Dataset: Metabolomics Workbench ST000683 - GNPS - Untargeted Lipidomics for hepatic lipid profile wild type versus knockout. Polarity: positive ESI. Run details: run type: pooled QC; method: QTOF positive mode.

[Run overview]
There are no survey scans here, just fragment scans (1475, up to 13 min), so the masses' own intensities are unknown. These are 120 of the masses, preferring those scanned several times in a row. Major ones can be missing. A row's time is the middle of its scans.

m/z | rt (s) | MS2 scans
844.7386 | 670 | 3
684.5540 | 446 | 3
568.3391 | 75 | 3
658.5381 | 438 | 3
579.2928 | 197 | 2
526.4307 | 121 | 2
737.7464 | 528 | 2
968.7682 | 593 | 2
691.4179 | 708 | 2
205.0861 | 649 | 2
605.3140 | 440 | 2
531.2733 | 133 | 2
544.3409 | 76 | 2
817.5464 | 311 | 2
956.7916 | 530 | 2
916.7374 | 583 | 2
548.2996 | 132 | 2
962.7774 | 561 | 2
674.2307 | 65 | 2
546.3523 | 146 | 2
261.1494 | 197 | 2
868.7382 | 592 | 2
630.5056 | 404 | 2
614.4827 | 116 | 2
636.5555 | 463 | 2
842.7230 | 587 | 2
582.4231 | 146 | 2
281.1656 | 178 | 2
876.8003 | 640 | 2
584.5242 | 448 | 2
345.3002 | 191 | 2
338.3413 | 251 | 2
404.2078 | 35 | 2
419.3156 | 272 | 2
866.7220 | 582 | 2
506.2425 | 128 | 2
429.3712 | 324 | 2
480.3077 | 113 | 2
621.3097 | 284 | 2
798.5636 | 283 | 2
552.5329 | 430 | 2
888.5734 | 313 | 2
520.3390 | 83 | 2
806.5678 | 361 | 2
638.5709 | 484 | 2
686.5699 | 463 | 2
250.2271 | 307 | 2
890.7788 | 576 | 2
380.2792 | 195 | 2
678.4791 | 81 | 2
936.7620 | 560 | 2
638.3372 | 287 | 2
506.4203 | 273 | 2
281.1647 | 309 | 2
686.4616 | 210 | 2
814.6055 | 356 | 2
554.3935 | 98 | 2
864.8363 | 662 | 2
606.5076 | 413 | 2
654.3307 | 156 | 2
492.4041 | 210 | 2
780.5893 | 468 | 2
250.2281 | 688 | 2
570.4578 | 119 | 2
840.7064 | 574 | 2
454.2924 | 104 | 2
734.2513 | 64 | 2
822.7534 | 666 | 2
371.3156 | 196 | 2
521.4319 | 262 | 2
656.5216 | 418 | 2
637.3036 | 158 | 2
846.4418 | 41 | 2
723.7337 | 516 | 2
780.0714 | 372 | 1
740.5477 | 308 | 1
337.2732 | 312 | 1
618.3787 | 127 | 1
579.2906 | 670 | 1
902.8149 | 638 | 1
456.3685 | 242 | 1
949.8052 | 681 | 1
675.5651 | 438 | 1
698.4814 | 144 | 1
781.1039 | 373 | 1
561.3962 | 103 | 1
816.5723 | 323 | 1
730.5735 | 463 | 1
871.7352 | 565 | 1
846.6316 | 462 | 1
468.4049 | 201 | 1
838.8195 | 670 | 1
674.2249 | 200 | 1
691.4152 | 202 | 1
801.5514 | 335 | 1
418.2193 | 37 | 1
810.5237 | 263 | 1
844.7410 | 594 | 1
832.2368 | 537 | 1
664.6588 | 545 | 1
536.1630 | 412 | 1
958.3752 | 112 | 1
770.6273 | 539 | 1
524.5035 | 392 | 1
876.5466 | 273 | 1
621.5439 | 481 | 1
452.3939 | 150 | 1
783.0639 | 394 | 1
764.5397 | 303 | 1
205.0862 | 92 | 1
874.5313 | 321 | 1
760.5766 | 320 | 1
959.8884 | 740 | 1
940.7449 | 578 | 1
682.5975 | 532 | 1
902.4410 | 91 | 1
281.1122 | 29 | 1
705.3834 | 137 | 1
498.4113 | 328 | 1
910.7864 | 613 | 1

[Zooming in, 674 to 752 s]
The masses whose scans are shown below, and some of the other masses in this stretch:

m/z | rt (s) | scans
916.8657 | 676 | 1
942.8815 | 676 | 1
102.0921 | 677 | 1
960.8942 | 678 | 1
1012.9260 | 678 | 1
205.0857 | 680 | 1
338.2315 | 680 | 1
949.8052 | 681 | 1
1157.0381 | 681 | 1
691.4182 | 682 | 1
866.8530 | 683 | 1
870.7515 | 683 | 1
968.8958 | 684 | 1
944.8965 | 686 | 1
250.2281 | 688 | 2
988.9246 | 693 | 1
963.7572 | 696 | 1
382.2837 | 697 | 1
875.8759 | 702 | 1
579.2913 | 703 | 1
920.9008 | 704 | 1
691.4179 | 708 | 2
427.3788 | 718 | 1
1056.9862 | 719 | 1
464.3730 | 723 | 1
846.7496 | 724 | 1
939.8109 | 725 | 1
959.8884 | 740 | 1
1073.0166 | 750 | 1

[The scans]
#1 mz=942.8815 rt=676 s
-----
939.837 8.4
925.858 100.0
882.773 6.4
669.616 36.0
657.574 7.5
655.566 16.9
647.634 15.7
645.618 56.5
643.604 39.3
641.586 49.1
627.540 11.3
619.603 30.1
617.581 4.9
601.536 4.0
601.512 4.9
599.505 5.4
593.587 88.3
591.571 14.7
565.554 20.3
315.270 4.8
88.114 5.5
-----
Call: Ion formula probably C61H116NO5+.
Annotated peaks:
  315.270 = C22H35O+
  565.554 = C37H73O3+
  591.571 = C39H75O3+
  593.587 = C39H77O3+
  619.603 = C41H79O3+
  641.586 = C43H77O3+
  643.604 = C43H79O3+
  645.618 = C43H81O3+
  647.634 = C43H83O3+
  669.616 = C45H81O3+
  925.858 = C61H113O5+

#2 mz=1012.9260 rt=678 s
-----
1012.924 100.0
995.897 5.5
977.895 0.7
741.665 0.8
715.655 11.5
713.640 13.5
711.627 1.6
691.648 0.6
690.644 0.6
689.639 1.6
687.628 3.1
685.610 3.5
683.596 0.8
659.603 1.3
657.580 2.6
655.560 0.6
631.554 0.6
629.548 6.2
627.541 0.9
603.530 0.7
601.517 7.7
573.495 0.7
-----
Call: Lipid: TG 62:4 (C65H118O6, [M+NH4]+). Only the total of carbons and double bonds is known.
Annotated peaks:
  601.517 = C39H69O4+
  629.548 = C41H73O4+
  657.580 = C43H77O4+
  683.596 = C45H79O4+
  685.610 = C45H81O4+
  687.628 = C45H83O4+
  711.627 = C47H83O4+
  977.895 = C65H117O5+
  995.897 = C65H119O6+
  1012.924 = C65H122NO6+ (precursor)

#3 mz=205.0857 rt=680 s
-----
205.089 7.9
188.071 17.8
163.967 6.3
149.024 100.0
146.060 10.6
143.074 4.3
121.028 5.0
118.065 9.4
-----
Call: The ion is C12H13O3+. (p = 0.98).
Annotated peaks:
  121.028 = C7H5O2+
  149.024 = C8H5O3+

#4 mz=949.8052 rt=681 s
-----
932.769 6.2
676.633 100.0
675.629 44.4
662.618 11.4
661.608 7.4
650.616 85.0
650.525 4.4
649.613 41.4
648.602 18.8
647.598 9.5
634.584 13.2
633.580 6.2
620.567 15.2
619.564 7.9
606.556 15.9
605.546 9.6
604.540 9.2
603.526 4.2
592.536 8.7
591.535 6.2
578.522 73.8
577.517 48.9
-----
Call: Ion formula probably C61H106NO6+.

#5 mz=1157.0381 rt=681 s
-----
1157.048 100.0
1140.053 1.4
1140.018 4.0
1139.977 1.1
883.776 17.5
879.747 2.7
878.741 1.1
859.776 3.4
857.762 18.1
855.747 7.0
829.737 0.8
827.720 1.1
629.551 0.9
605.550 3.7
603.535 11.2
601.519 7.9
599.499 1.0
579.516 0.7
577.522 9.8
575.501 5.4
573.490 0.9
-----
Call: Ion C73H138NO8+, likely [M+NH4]+ of C73H134O8; structure open. (p = 0.96). Class: Glycerolipids.
Ranked candidates for C73H134O8 [M+NH4]+:
  CCCCCC=CCC=CCCCCCCCC(=O)OC(COC(=O)CCCCCCCC=CCCCCCCCC)COC(=O)CCCCCC(CCCCCCCCCCC)OC(=O)CCCCCCCCCCCCCCC (in silico), p=0.06
  CCCCCC=CCC=CCCCCCCCC(=O)OC(COC(=O)CCCCCCCC=CCCCCCCCC)COC(=O)CCCCCCCC(CCCCCCCCC)OC(=O)CCCCCCCCCCCCCCC (in silico), p=0.05
  CCCCCC=CCC=CCCCCCCCC(=O)OC(COC(=O)CCCCCCCC=CCCCCCCCC)COC(=O)CCCC(CCCCCCCCCCCCC)OC(=O)CCCCCCCCCCCCCCC (in silico), p=0.03
  none of these, p=0.86
Annotated peaks:
  855.747 = C55H99O6+
  857.762 = C55H101O6+
  859.776 = C55H103O6+
  878.741 = C53H100NO8+
  883.776 = C57H103O6+
  1140.018 = C73H135O8+
  1157.048 = C73H138NO8+ (precursor)

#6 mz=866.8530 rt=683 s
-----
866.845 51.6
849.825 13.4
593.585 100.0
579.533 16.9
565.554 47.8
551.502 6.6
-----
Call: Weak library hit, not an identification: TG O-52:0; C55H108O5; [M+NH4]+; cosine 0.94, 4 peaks.

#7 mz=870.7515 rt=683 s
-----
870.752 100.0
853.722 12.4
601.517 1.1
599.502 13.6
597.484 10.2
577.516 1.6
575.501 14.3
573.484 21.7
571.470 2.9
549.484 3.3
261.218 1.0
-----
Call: The ion is C53H101NNaO6+. This ion alone may not settle the call. (p = 0.96).
Annotated peaks:
  261.218 = C16H30NaO+
  549.484 = C33H66NaO4+
  571.470 = C35H64NaO4+
  573.484 = C35H66NaO4+
  577.516 = C35H70NaO4+
  597.484 = C37H66NaO4+
  599.502 = C37H68NaO4+
  853.722 = C53H98NaO6+
  870.752 = C53H101NNaO6+ (precursor)

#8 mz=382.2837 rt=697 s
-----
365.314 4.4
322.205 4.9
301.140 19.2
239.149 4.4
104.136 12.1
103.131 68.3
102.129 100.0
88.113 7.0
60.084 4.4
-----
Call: Low-mass fragments fit 102.129 C6H16N+, 88.113 C5H14N+.

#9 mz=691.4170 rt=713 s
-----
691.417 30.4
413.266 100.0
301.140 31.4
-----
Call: The ion is C40H60NaO8+. (p = 0.94).
Annotated peaks:
  301.140 = C16H22NaO4+
  413.266 = C24H38NaO4+
  691.417 = C40H60NaO8+ (precursor)

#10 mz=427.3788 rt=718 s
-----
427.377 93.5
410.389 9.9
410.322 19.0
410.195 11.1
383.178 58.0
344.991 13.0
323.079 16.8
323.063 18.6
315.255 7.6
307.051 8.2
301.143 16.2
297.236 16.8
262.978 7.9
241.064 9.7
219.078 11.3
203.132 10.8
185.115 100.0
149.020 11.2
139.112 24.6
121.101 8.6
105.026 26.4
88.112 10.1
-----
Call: Low-mass fragments fit 121.101 C9H13+, 88.112 C5H14N+.

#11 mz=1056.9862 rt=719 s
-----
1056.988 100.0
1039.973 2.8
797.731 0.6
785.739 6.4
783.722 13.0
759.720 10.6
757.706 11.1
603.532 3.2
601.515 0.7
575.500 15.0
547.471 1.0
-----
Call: The ion is C68H130NO6+. (p = 0.98). Class: Glycerolipids.
Annotated peaks:
  757.706 = C50H93O4+
  759.720 = C50H95O4+
  783.722 = C52H95O4+
  785.739 = C52H97O4+
  1056.988 = C68H130NO6+ (precursor)

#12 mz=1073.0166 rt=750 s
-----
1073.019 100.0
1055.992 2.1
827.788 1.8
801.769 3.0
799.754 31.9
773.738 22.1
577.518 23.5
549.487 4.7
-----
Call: Ion formula probably C69H134NO6+.
Annotated peaks:
  773.738 = C51H97O4+
  799.754 = C53H99O4+
  801.769 = C53H101O4+
  827.788 = C55H103O4+
  1055.992 = C69H131O6+
  1073.019 = C69H134NO6+ (precursor)

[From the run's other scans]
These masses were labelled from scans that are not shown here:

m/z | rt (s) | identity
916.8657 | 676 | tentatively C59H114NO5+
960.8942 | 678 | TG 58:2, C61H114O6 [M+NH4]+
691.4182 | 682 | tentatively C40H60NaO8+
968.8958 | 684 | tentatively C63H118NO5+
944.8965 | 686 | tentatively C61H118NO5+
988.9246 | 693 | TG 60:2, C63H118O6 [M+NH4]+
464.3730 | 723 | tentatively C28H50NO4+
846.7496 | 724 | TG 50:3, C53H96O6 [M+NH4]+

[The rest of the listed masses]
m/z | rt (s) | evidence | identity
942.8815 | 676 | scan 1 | tentatively C61H116NO5+
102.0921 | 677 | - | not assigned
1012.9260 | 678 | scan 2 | TG 62:4, C65H118O6 [M+NH4]+
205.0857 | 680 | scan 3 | C12H13O3+
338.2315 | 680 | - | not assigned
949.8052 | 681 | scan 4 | perhaps an isotope peak of C61H106NO6+
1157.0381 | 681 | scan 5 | probably C73H134O8 [M+NH4]+
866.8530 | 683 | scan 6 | not assigned
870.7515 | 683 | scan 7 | probably C53H101NNaO6+
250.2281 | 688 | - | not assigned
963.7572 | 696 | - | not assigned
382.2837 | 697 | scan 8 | not assigned
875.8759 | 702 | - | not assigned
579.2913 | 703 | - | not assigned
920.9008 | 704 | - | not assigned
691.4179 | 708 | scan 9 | C40H60NaO8+
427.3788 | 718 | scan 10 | not assigned
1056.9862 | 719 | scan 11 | C68H130NO6+
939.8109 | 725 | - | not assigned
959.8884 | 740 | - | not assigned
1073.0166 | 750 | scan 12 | tentatively C69H134NO6+